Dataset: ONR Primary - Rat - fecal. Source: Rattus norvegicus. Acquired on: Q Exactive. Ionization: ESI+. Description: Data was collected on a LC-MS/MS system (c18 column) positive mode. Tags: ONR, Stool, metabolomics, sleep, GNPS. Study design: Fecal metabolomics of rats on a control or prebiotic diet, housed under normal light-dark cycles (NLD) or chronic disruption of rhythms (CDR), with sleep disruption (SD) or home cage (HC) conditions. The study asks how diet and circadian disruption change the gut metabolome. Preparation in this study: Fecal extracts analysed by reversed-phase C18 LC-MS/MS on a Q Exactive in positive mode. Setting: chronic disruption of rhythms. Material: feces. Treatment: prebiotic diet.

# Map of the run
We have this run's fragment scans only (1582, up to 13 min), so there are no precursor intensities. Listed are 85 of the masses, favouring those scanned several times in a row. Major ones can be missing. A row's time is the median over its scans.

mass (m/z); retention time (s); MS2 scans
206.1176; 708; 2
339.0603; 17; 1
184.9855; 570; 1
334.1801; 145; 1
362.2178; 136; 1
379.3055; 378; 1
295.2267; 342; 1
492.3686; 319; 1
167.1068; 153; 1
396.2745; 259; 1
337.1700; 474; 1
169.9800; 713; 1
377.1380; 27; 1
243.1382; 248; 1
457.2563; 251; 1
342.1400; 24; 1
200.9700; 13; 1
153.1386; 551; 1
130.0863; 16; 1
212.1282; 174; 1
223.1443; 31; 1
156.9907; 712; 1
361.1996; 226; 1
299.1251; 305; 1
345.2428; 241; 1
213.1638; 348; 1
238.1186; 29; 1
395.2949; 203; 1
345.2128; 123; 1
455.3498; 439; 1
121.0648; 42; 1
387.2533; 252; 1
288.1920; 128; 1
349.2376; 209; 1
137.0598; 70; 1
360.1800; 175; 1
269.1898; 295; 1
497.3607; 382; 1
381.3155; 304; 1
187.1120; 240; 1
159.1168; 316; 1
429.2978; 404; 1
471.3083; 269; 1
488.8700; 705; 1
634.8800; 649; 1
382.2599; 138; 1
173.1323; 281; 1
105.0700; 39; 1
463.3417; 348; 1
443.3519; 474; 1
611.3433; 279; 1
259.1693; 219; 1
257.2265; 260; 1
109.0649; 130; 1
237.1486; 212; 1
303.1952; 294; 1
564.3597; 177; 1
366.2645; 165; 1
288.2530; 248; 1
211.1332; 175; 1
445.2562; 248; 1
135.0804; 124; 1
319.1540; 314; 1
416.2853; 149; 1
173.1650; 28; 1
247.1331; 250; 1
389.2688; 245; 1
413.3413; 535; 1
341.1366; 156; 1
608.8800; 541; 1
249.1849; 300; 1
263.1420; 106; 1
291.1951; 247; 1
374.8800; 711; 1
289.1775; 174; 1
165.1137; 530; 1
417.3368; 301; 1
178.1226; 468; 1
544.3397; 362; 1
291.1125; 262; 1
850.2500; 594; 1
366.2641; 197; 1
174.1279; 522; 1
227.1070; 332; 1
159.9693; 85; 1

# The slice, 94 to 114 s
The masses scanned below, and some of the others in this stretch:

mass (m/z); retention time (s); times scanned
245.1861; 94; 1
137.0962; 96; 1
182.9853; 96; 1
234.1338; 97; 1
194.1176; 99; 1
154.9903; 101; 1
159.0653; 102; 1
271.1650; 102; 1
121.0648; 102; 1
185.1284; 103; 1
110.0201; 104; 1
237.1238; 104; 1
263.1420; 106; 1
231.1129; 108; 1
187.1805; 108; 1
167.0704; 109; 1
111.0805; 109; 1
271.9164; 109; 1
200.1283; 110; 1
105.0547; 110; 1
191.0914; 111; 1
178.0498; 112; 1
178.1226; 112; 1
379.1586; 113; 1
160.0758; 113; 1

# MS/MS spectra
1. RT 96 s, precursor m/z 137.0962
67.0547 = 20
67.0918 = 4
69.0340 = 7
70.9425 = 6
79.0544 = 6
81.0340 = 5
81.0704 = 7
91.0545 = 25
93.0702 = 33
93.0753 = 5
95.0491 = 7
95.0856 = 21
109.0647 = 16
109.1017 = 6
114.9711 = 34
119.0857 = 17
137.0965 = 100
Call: The ion is C9H13O+. Estimated probability 1.00.
Peak formulas, by exact mass:
  67.0547: C5H7+ loss of C4H6O
  69.0340: C4H5O+ loss of C5H8
  79.0544: C6H7+ loss of C3H6O
  81.0340: C5H5O+ loss of C4H8
  81.0704: C6H9+ loss of C3H4O
  91.0545: C7H7+ loss of C2H6O
  93.0702: C7H9+ loss of C2H4O
  95.0491: C6H7O+ loss of C3H6
  95.0856: C7H11+ loss of C2H2O
  109.0647: C7H9O+ loss of C2H4
  109.1017: C8H13+ loss of CO
  119.0857: C9H11+ loss of H2O
  137.0965: C9H13O+ precursor

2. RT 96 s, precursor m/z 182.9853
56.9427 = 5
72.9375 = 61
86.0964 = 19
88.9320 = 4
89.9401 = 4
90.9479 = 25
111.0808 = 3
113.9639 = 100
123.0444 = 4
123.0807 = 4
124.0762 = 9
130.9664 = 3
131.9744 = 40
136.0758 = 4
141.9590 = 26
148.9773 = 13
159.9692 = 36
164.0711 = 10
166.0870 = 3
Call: Reads as inorganic or metal-containing ion. Estimated probability 0.80.

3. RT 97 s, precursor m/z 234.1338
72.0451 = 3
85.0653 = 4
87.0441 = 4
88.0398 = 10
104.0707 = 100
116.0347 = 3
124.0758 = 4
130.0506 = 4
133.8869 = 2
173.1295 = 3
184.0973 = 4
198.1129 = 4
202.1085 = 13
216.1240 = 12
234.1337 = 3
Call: Tentatively Methyl pantothenate, COC(=O)CCNC(=O)C(O)C(C)(C)CO (C10H19NO5, [M+H]+). Estimated probability 0.63. Likely class: Carboxylic acids and derivatives.
Structure candidates for C10H19NO5 [M+H]+, most likely first:
  Methyl pantothenate, COC(=O)CCNC(=O)C(O)C(C)(C)CO, p=63%
  not listed, p=37%
Peak formulas, by exact mass:
  85.0653: C5H9O+
  88.0398: C3H6NO2+
  104.0707: C4H10NO2+
  124.0758: C7H10NO+
  130.0506: C5H8NO3+
  202.1085: C9H16NO4+ loss of CH4O
  216.1240: C10H18NO4+ loss of H2O
  234.1337: C10H20NO5+ precursor

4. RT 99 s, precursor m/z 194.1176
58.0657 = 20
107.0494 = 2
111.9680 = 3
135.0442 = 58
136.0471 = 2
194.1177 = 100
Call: [M]+ of C11H16NO2; a weak lead is (4-carboxyphenyl)methyl-trimethylazanium, C[N+](C)(C)Cc1ccc(C(=O)O)cc1 or something close to it. Estimated probability 0.52.
Structure candidates for C11H16NO2 [M]+, most likely first:
  (4-carboxyphenyl)methyl-trimethylazanium, C[N+](C)(C)Cc1ccc(C(=O)O)cc1, p=48%
  (3-carboxyphenyl)methyl-trimethylazanium, C[N+](C)(C)Cc1cccc(C(=O)O)c1, p=6%
  not listed, p=46%
Peak formulas, by exact mass:
  58.0657: C3H8N+
  135.0442: C8H7O2+ loss of C3H9N
  194.1177: C11H16NO2+ precursor

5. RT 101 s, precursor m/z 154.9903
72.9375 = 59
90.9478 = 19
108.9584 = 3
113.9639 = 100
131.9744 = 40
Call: Reads as inorganic or metal-containing ion. Estimated probability 0.80.

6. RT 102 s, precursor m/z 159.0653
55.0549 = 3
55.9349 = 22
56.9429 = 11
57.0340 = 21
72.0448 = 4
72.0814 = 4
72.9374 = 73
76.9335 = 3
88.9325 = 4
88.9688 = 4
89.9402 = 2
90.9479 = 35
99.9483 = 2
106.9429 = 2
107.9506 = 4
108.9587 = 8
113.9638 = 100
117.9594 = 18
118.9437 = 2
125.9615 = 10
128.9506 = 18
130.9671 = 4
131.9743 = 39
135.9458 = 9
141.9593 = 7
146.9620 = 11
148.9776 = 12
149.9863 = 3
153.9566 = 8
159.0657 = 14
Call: Ion formula probably C7H11O4+. The call may need more than this one scan. Much of the strong signal is not assigned to this ion.

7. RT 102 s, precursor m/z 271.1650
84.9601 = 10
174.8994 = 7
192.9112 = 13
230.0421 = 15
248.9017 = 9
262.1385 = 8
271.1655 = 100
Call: Reads as inorganic or metal-containing ion. A better scan would help confirm this. Estimated probability 0.78.

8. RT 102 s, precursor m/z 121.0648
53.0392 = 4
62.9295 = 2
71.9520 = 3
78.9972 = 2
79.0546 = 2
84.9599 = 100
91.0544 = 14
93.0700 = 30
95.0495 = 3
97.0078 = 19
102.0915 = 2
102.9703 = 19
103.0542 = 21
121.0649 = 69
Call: The ion is C8H9O+.

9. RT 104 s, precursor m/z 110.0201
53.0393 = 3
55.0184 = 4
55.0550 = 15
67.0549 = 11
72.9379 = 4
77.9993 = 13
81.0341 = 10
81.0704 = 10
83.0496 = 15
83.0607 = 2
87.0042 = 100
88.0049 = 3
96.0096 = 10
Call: Reads as inorganic or metal-containing ion. A better scan would help confirm this. Estimated probability 0.90.

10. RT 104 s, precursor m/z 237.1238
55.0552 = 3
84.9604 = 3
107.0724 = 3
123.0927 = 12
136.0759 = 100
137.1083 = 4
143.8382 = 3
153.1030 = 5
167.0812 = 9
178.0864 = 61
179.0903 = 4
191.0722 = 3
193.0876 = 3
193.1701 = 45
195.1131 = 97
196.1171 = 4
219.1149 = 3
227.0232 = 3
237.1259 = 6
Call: Ion formula probably C12H17N2O3+. A better scan would help confirm this. Estimated probability 0.69.
Structure candidates for C12H16N2O3 [M+H]+, most likely first:
  Ala-phe, CC(N)C(=O)NC(Cc1ccccc1)C(=O)O, p=19%
  not listed, p=81%
Peak formulas, by exact mass:
  123.0927: C7H11N2+
  136.0759: C8H10NO+
  153.1030: C8H13N2O+ loss of C4H4O2
  167.0812: C8H11N2O2+ loss of C4H6O
  178.0864: C10H12NO2+ loss of C2H5NO
  195.1131: C10H15N2O2+ loss of C2H2O
  237.1259: C12H17N2O3+ precursor

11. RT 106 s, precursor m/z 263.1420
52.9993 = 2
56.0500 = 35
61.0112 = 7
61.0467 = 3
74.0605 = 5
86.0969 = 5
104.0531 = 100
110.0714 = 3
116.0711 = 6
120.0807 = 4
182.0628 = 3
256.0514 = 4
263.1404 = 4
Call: C11H23N2O3S+; most likely C11H22N2O3S as [M+H]+. No structure assigned. Estimated probability 0.97. Likely class: Carboxylic acids and derivatives.
Peak formulas, by exact mass:
  56.0500: C3H6N+
  61.0112: C2H5S+
  74.0605: C3H8NO+
  86.0969: C5H12N+
  104.0531: C4H10NS+
  116.0711: C5H10NO2+
  120.0807: C8H10N+
  263.1404: C11H23N2O3S+ precursor

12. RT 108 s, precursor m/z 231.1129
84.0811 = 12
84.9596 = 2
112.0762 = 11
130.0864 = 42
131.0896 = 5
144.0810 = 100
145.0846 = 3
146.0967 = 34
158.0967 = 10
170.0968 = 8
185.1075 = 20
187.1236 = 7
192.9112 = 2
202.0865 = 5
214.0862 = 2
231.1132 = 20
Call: C13H15N2O2+; most likely C13H14N2O2 as [M+H]+. No structure assigned. Estimated probability 0.93.
Peak formulas, by exact mass:
  84.0811: C5H10N+
  112.0762: C6H10NO+
  144.0810: C10H10N+ loss of C3H5NO2
  146.0967: C10H12N+ loss of C3H3NO2
  158.0967: C11H12N+ loss of C2H3NO2
  170.0968: C12H12N+ loss of CH3NO2
  185.1075: C12H13N2+ loss of CH2O2
  187.1236: C12H15N2+ loss of CO2
  202.0865: C12H12NO2+ loss of CH3N
  231.1132: C13H15N2O2+ precursor

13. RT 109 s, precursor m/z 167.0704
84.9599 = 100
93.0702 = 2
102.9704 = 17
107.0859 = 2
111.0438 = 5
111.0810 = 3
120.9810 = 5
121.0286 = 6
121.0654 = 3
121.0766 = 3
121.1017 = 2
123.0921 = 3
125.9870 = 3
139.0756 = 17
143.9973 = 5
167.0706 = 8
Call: The ion is C9H11O3+. Much of the strong signal is not assigned to this ion.

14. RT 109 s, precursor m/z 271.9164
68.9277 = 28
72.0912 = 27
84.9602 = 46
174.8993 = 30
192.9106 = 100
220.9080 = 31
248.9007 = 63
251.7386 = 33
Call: Reads as inorganic or metal-containing ion. Estimated probability 0.80.

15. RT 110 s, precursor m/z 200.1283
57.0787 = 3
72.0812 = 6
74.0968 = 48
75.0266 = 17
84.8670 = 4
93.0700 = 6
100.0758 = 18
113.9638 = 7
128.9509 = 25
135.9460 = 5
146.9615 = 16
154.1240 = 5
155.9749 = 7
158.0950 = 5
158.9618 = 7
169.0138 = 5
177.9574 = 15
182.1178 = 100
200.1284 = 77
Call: The ion is C10H18NO3+. Estimated probability 0.99.
Peak formulas, by exact mass:
  72.0812: C4H10N+
  74.0968: C4H12N+
  93.0700: C7H9+
  100.0758: C5H10NO+
  182.1178: C10H16NO2+ loss of H2O
  200.1284: C10H18NO3+ precursor

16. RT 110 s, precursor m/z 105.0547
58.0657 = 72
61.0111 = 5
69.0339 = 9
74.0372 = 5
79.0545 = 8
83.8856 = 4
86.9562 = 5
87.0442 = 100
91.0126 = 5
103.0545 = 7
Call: [M+H]+ of C4H8O3, probably 4-Hydroxybutyric acid, O=C(O)CCCO. Estimated probability 0.74.
Structure candidates for C4H8O3 [M+H]+, most likely first:
  4-Hydroxybutyric acid, O=C(O)CCCO, p=74%
  3-hydroxybutyric acid, CC(O)CC(=O)O, p=5%
  not listed, p=21%
Peak formulas, by exact mass:
  69.0339: C4H5O+ loss of 2 H2O
  87.0442: C4H7O2+ loss of H2O

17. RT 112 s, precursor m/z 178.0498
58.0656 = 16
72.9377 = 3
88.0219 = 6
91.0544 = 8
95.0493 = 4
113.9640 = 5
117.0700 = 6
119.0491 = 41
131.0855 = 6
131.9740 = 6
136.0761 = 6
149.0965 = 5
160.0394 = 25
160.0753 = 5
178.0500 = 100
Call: The ion is C9H8NO3+. A better scan would help confirm this. Estimated probability 0.97.
Peak formulas, by exact mass:
  91.0544: C7H7+ loss of C2HNO3
  95.0493: C6H7O+ loss of C3HNO2
  119.0491: C8H7O+ loss of CHNO2
  160.0394: C9H6NO2+ loss of H2O
  178.0500: C9H8NO3+ precursor

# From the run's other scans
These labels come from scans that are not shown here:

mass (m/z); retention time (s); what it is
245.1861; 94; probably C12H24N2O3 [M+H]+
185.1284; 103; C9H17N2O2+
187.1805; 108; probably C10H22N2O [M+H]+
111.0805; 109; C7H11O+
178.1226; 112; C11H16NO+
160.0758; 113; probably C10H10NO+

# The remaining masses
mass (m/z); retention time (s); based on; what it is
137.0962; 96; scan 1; C9H13O+
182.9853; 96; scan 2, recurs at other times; probably an inorganic or metal-containing ion (perhaps background, or a peak's tail)
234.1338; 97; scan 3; tentatively Methyl pantothenate, C10H19NO5 [M+H]+
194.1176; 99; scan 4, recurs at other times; tentatively (4-carboxyphenyl)methyl-trimethylazanium or an isomer, C11H16NO2 [M]+, usually a lab contaminant (perhaps background, or a peak's tail)
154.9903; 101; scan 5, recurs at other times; probably an inorganic or metal-containing ion (perhaps background, or a peak's tail)
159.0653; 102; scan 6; tentatively C7H11O4+ (the spectrum may be mixed)
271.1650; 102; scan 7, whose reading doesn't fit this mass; unlabelled
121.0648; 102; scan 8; probably C8H9O+
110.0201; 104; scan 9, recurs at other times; probably an inorganic or metal-containing ion (perhaps background, or a peak's tail)
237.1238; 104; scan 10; tentatively C12H17N2O3+
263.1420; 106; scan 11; probably C11H22N2O3S [M+H]+
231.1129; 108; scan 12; probably C13H14N2O2 [M+H]+
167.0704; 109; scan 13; probably C9H11O3+ (the spectrum may be mixed)
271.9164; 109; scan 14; probably an inorganic or metal-containing ion
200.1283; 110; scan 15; C10H18NO3+
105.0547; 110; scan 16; likely 4-Hydroxybutyric acid, C4H8O3 [M+H]+
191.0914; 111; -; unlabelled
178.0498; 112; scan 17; probably C9H8NO3+
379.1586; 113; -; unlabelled